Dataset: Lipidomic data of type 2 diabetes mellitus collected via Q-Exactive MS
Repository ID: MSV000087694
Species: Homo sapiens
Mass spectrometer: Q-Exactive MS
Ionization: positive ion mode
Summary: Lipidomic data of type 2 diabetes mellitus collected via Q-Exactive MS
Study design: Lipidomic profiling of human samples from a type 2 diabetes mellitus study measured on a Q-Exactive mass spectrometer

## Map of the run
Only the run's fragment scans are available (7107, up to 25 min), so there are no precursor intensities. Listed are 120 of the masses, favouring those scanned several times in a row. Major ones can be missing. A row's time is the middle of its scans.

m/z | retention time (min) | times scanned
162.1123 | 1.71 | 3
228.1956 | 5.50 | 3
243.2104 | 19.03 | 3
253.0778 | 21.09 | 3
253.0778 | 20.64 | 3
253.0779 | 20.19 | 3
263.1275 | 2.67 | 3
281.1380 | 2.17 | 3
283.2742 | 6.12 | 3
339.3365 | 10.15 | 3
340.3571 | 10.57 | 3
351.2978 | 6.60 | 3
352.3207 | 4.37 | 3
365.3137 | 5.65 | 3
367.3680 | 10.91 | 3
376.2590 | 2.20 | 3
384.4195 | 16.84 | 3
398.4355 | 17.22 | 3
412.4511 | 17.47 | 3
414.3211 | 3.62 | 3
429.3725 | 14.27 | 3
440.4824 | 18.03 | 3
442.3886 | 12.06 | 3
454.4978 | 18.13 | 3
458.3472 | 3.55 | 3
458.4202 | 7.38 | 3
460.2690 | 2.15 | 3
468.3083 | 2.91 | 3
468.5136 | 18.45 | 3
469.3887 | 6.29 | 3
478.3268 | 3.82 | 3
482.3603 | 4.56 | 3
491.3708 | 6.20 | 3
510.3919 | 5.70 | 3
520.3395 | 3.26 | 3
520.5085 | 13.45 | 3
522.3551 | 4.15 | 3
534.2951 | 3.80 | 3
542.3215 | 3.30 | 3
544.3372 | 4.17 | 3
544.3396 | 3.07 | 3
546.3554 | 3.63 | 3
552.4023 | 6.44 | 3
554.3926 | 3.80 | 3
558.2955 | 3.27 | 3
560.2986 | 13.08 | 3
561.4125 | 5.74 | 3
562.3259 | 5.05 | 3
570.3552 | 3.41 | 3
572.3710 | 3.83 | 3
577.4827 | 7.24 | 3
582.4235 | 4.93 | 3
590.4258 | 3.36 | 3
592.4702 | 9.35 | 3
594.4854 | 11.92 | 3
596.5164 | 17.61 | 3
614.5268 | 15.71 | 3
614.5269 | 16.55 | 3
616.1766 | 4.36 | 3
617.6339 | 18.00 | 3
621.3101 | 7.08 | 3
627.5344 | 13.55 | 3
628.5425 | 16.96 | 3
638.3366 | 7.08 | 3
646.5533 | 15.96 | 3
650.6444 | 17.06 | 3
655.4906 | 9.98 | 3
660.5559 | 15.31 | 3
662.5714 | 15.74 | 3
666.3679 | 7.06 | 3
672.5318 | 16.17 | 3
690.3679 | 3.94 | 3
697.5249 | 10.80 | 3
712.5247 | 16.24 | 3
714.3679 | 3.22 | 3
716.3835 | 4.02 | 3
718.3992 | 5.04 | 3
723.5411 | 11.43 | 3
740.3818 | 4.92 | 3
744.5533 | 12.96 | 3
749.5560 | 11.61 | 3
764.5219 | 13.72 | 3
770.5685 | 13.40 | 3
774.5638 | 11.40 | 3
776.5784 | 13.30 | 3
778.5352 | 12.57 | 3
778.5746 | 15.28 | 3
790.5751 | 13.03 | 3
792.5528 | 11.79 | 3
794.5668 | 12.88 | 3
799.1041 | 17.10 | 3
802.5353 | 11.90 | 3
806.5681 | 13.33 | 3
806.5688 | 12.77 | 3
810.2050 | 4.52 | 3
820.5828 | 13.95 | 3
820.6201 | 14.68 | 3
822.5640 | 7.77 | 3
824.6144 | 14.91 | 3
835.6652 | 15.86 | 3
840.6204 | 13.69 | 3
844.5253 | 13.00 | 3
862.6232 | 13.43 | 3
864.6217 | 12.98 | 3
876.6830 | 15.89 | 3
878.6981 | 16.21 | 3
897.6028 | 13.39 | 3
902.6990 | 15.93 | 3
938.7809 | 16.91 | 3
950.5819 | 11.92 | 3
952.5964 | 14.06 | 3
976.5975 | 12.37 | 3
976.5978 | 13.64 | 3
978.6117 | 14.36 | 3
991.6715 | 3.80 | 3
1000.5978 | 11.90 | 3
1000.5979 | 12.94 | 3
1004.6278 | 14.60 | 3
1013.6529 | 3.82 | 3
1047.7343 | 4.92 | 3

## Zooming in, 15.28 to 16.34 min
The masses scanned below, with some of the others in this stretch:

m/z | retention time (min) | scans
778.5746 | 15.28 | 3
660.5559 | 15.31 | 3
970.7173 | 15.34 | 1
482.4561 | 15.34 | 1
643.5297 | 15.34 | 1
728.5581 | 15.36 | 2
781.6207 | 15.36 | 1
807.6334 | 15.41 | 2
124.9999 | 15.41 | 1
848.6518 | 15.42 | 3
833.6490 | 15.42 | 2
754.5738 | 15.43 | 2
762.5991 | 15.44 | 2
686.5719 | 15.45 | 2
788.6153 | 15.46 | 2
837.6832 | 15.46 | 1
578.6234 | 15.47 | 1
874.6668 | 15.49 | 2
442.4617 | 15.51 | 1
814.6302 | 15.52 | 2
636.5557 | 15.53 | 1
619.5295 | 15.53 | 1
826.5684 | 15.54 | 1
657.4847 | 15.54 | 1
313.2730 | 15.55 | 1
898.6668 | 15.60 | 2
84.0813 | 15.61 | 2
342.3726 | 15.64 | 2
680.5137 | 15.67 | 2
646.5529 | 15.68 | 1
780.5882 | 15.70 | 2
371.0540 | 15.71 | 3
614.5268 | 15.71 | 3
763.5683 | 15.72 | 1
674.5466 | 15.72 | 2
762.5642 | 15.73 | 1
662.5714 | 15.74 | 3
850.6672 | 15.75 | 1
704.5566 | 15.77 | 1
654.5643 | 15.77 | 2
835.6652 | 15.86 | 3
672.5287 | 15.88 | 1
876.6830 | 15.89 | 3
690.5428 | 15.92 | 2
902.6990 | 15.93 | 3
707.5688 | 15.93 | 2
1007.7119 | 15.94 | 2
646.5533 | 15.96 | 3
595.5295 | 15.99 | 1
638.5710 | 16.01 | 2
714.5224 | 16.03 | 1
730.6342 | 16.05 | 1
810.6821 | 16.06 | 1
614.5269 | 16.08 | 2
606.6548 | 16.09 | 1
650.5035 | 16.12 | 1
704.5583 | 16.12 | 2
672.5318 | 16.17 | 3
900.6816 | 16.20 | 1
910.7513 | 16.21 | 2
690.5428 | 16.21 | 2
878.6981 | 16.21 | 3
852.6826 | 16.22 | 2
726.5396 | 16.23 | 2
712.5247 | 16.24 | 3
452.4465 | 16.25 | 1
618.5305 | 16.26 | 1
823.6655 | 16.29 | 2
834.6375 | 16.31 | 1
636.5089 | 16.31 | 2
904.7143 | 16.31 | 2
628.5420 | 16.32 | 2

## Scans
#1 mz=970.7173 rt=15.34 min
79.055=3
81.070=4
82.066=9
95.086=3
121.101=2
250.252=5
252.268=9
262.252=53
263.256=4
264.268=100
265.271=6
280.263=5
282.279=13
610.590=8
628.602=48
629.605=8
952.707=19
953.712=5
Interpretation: The ion is C54H100NO13+.

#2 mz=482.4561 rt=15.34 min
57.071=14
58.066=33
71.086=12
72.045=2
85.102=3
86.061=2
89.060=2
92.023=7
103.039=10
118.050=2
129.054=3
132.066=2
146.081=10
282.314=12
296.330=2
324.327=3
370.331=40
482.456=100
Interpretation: Small ions: 132.066 C5H10NO3+, 118.050 C4H8NO3+, 103.039 C4H7O3+, 86.061 C4H8NO+, 85.102 C6H13+, 72.045 C3H6NO+, 71.086 C5H11+.

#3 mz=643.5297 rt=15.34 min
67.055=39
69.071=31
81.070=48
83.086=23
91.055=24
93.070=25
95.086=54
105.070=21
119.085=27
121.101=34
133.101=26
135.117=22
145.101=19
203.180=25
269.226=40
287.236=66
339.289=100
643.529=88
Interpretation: Best ion formula, uncertain: C41H71O5+. Estimated probability 0.76. Likely class: Glycerolipids.
Assigned peaks: 643.529: precursor; 203.180: C15H23+; 145.101: C11H13+; 135.117: C10H15+; 133.101: C10H13+; 121.101: C9H13+; 119.085: C9H11+; 105.070: C8H9+; 95.086: C7H11+; 93.070: C7H9+; 91.055: C7H7+; 83.086: C6H11+; 81.070: C6H9+; 69.071: C5H9+; 67.055: C5H7+

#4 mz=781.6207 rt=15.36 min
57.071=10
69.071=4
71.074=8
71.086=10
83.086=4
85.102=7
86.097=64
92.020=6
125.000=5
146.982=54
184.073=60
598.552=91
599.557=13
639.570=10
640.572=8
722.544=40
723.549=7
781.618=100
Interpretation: Best ion formula, uncertain: C43H87N2NaO6P+. Estimated probability 0.75.
Assigned peaks: 781.618: precursor; 146.982: C2H5NaO4P+; 86.097: C5H12N+; 85.102: C6H13+; 83.086: C6H11+; 71.086: C5H11+; 69.071: C5H9+; 57.071: C4H9+

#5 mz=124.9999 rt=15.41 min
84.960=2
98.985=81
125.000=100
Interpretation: Best ion formula, uncertain: C2H6O4P+. Possibly formed in the source. Estimated probability 0.74.
Assigned peaks: 125.000: precursor; 98.985: H4O4P+

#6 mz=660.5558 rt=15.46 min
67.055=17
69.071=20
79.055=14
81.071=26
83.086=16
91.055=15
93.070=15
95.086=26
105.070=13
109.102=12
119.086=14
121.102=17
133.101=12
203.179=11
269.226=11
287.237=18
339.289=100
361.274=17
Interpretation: [M+NH4]+ of DG 18:1_20:4, C41H70O5 (rule-based lipid annotation).
Assigned peaks: 361.274: C23H37O3+; 133.101: C10H13+; 121.102: C9H13+; 119.086: C9H11+; 109.102: C8H13+; 105.070: C8H9+; 95.086: C7H11+; 93.070: C7H9+; 91.055: C7H7+; 83.086: C6H11+; 81.071: C6H9+; 79.055: C6H7+; 69.071: C5H9+; 67.055: C5H7+

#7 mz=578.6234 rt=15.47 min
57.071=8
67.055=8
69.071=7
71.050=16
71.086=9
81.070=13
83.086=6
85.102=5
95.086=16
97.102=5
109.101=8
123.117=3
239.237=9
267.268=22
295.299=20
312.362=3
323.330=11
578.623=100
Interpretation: Small ions: 123.117 C9H15+, 109.101 C8H13+, 97.102 C7H13+, 95.086 C7H11+, 85.102 C6H13+, 83.086 C6H11+, 81.070 C6H9+, 71.086 C5H11+, 71.050 C4H7O+, 69.071 C5H9+, 67.055 C5H7+.

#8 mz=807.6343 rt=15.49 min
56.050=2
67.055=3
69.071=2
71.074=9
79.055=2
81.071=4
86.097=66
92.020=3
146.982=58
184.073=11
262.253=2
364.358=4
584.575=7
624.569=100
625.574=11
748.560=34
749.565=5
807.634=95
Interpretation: The ion is C45H89N2NaO6P+.

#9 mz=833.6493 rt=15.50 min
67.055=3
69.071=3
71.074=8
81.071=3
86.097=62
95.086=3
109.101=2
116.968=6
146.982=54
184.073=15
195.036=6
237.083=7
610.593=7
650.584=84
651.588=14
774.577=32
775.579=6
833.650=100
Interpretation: The ion is C47H91N2NaO6P+. Estimated probability 0.99.
Assigned peaks: 833.650: precursor; 774.577: C44H82NNaO6P+; 146.982: C2H5NaO4P+; 86.097: C5H12N+; 67.055: C5H7+

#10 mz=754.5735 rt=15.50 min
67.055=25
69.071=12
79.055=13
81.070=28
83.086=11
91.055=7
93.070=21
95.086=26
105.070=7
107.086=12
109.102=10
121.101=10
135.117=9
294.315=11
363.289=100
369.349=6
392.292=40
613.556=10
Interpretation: The ion is C43H81NO7P+. Estimated probability 0.99.
Assigned peaks: 613.556: C41H73O3+; 135.117: C10H15+; 121.101: C9H13+; 109.102: C8H13+; 107.086: C8H11+; 105.070: C8H9+; 95.086: C7H11+; 93.070: C7H9+; 91.055: C7H7+; 83.086: C6H11+; 81.070: C6H9+; 79.055: C6H7+; 69.071: C5H9+; 67.055: C5H7+

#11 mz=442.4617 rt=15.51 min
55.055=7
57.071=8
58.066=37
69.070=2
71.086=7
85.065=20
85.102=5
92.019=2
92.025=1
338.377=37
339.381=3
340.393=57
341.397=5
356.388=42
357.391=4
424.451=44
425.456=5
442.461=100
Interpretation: The ion is C28H60NO2+.

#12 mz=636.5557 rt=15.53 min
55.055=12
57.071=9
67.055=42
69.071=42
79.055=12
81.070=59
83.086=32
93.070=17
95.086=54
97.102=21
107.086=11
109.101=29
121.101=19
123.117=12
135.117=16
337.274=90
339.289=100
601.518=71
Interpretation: Fragments are those of a diacylglycerol. Mass fits DG 18:1_18:2, C39H70O5, as [M+NH4]+.
Assigned peaks: 337.274: C21H37O3+; 135.117: C10H15+; 123.117: C9H15+; 121.101: C9H13+; 109.101: C8H13+; 107.086: C8H11+; 97.102: C7H13+; 95.086: C7H11+; 93.070: C7H9+; 83.086: C6H11+; 81.070: C6H9+; 79.055: C6H7+; 69.071: C5H9+; 67.055: C5H7+; 57.071: C4H9+; 55.055: C4H7+

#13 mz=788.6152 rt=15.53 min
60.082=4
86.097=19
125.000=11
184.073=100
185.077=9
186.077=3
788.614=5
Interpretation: Lipid: PC 36:1 (C44H86NO8P, [M+H]+). Only the total of carbons and double bonds is known.
Assigned peaks: 788.614: precursor; 184.073: C5H15NO4P+; 125.000: C2H6O4P+; 86.097: C5H12N+

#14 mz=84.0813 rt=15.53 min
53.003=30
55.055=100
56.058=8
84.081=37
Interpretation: Best ion formula, uncertain: C5H10N+. Estimated probability 0.85.
Assigned peaks: 84.081: precursor; 55.055: C4H7+

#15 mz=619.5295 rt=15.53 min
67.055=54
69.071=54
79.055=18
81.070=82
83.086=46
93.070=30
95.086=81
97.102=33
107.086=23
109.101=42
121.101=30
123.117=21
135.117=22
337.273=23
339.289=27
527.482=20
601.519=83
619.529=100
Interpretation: Comes out with scan 12, and together they fit one molecule, C39H70O5, as [M+NH4]+ there and [M+H]+ here. So this ion is probably C39H71O5+.
Assigned peaks: 619.529: precursor; 135.117: C10H15+; 123.117: C9H15+; 121.101: C9H13+; 109.101: C8H13+; 107.086: C8H11+; 97.102: C7H13+; 95.086: C7H11+; 93.070: C7H9+; 83.086: C6H11+; 81.070: C6H9+; 79.055: C6H7+; 69.071: C5H9+; 67.055: C5H7+

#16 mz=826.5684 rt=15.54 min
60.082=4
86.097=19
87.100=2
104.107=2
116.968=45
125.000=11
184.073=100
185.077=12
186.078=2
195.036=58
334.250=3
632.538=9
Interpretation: Appears at about the same time as scan 13, and together they fit one molecule, C44H86NO8P, as [M+H]+ there and [M+K]+ here. Without that clue: Best ion formula, uncertain: C47H82NNaO7P+. Another ion of the same compound would help confirm this. Estimated probability 0.63.
Assigned peaks: 86.097: C5H12N+

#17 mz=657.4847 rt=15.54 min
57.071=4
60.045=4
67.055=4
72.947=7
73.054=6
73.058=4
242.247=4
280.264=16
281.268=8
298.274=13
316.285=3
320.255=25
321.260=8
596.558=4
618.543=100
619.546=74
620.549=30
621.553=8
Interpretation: Comes out with scan 12, and the two masses fit one molecule, C39H70O5, as [M+NH4]+ there and [M+K]+ here. That would make the ion C39H70KO5+.

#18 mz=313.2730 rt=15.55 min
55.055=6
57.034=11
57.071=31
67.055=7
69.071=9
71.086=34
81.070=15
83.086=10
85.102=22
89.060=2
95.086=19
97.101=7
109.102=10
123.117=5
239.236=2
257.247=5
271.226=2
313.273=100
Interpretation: Likely the lipid MG 16:0 (C19H38O4, [M+H-H2O]+). Estimated probability 0.84.
Assigned peaks: 313.273: precursor; 257.247: C16H33O2+; 123.117: C9H15+; 109.102: C8H13+; 97.101: C7H13+; 95.086: C7H11+; 85.102: C6H13+; 83.086: C6H11+; 81.070: C6H9+; 71.086: C5H11+; 69.071: C5H9+; 67.055: C5H7+; 57.071: C4H9+; 57.034: C3H5O+; 55.055: C4H7+

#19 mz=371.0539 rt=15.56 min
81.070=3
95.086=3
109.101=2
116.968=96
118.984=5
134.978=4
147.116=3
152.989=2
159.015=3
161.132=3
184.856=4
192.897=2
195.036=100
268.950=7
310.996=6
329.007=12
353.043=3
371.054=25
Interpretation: Reads as metal adduct ion. Estimated probability 0.78.

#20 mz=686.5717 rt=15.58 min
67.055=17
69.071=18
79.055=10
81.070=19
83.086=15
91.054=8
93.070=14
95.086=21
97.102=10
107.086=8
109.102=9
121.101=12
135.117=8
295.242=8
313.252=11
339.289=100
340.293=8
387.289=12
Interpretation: The ion is C43H76NO5+. Estimated probability 0.98.
Assigned peaks: 135.117: C10H15+; 121.101: C9H13+; 109.102: C8H13+; 107.086: C8H11+; 97.102: C7H13+; 95.086: C7H11+; 93.070: C7H9+; 91.054: C7H7+; 83.086: C6H11+; 81.070: C6H9+; 79.055: C6H7+; 69.071: C5H9+; 67.055: C5H7+

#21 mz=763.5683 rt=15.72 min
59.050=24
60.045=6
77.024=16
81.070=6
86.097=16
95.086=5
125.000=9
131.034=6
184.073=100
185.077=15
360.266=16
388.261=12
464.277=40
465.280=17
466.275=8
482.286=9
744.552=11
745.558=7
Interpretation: Best ion formula, uncertain: C41H81NO9P+. Estimated probability 0.89. Likely class: Glycerophospholipids. What was isolated is the M+1 isotope of that ion.

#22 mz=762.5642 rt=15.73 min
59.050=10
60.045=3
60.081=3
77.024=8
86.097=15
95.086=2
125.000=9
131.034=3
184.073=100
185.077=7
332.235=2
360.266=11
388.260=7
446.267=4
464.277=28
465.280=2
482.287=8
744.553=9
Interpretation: The ion is C41H81NO9P+. Estimated probability 0.96.
Assigned peaks: 360.266: C23H36O3+•; 184.073: C5H15NO4P+; 125.000: C2H6O4P+; 86.097: C5H12N+; 77.024: C2H5O3+; 59.050: C3H7O+

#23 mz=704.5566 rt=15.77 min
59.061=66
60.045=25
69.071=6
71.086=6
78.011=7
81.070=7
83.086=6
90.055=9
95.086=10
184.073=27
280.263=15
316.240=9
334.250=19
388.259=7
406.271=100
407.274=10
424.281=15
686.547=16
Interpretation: Best ion formula, uncertain: C39H79NO7P+. A better scan would help confirm this.

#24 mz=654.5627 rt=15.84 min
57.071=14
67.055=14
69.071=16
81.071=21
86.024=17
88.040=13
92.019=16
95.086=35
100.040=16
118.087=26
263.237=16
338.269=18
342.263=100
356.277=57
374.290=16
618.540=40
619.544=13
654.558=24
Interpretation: Small ions: 118.087 C5H12NO2+, 100.040 C4H6NO2+, 95.086 C7H11+, 88.040 C3H6NO2+, 86.024 C3H4NO2+, 81.071 C6H9+, 69.071 C5H9+.

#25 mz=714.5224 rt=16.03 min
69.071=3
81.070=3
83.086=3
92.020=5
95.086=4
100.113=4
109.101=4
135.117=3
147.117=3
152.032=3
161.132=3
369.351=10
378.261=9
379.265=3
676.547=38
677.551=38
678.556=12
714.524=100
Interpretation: Small ions: 147.117 C11H15+, 135.117 C10H15+, 109.101 C8H13+, 100.113 C6H14N+, 95.086 C7H11+, 83.086 C6H11+, 81.070 C6H9+, 69.071 C5H9+.

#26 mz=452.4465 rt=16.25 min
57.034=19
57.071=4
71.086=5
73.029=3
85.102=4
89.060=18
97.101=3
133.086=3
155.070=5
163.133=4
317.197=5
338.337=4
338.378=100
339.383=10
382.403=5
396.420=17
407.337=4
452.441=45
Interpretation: Best ion formula, uncertain: C29H58NO2+.

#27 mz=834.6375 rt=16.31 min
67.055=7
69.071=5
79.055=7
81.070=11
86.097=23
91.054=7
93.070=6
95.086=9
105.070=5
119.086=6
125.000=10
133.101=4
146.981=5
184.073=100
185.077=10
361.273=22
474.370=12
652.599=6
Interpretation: C49H89NO7P+; most likely C49H88NO7P as [M+H]+. No structure assigned. Estimated probability 0.80.
Assigned peaks: 474.370: C30H50O4+•; 184.073: C5H15NO4P+; 133.101: C10H13+; 125.000: C2H6O4P+; 119.086: C9H11+; 105.070: C8H9+; 95.086: C7H11+; 93.070: C7H9+; 91.054: C7H7+; 86.097: C5H12N+; 81.070: C6H9+; 79.055: C6H7+; 69.071: C5H9+; 67.055: C5H7+

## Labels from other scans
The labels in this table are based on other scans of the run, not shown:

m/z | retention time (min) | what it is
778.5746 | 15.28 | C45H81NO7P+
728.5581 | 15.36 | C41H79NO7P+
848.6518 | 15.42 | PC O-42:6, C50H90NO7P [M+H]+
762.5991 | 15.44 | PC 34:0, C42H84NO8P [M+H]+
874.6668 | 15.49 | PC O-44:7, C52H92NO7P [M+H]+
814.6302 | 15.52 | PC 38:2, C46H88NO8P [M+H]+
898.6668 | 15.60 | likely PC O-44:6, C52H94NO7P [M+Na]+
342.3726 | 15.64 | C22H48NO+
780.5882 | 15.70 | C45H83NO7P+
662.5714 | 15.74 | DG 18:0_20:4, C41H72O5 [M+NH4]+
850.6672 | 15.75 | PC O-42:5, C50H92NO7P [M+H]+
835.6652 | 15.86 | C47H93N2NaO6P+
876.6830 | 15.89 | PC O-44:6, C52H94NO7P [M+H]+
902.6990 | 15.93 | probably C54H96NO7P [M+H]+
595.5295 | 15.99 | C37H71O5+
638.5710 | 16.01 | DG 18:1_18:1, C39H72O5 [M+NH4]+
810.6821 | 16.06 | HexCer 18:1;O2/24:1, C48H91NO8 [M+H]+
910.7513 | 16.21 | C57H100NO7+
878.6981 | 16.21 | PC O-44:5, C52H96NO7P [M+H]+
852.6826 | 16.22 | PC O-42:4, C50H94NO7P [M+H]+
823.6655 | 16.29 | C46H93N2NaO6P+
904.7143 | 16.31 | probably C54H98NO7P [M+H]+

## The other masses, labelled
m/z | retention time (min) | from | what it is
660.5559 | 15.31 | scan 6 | DG 18:1_20:4, C41H70O5 [M+NH4]+
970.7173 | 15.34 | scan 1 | probably C54H100NO13+
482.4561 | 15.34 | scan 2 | unassigned
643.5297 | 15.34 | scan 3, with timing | probably [M+H]+ of the molecule that gives 660.5559 (DG 18:1_20:4)
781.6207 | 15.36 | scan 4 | tentatively C43H87N2NaO6P+
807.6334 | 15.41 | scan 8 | probably C45H89N2NaO6P+
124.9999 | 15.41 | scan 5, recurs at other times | tentatively C2H6O4P+ (perhaps background, or a peak's tail)
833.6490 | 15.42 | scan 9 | C47H91N2NaO6P+
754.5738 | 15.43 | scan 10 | C43H81NO7P+
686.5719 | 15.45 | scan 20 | C43H76NO5+
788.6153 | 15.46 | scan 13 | PC 36:1, C44H86NO8P [M+H]+
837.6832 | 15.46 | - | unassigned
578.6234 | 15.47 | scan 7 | unassigned
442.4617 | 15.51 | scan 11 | probably C28H60NO2+
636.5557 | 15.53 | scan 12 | DG 18:1_18:2, C39H70O5 [M+NH4]+
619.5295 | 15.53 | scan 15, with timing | probably [M+H]+ of the molecule that gives 636.5557 (DG 18:1_18:2)
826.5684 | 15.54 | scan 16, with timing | tentatively C47H82NNaO7P+, though it may just be [M+K]+ of the molecule that gives 788.6153 (PC 36:1)
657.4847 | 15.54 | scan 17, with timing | probably [M+K]+ of the molecule that gives 636.5557 (DG 18:1_18:2)
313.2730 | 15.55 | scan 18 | likely MG 16:0, C19H38O4 [M+H-H2O]+
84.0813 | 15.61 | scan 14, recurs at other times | tentatively C5H10N+ (perhaps background, or a peak's tail)
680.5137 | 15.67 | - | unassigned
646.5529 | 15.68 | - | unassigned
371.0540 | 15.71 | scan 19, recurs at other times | probably a metal adduct ion (perhaps background, or a peak's tail)
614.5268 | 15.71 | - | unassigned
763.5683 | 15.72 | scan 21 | perhaps an isotope peak of C41H81NO9P+
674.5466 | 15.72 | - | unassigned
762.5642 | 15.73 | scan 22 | C41H81NO9P+
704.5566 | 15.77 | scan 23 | tentatively C39H79NO7P+
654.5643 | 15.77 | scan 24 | unassigned
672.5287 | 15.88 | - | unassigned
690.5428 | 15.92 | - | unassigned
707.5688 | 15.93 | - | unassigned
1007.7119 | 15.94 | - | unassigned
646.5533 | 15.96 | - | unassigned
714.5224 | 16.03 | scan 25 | unassigned
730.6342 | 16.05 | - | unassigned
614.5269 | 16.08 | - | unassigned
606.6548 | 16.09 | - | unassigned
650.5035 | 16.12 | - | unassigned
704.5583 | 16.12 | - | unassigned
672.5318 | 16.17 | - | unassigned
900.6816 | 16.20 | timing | probably [M+Na]+ of the molecule that gives 878.6981 (PC O-44:5)
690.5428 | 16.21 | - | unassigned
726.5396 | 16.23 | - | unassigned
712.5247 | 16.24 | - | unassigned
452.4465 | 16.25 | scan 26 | tentatively C29H58NO2+
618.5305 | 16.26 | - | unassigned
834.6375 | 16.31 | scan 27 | probably C49H88NO7P [M+H]+
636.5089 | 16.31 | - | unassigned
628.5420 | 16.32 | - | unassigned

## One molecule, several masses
- At 15.31 min, 2 masses probably come from one molecule, DG 18:1_20:4 (C41H70O5): 660.5559 [M+NH4]+ and 643.5297 [M+H]+.
- At 15.53 min, 3 masses probably come from one molecule, DG 18:1_18:2 (C39H70O5): 636.5557 [M+NH4]+, 619.5295 [M+H]+ and 657.4847 [M+K]+.
- At 16.21 min, 2 masses probably come from one molecule, PC O-44:5 (C52H96NO7P): 878.6981 [M+H]+ and 900.6816 [M+Na]+.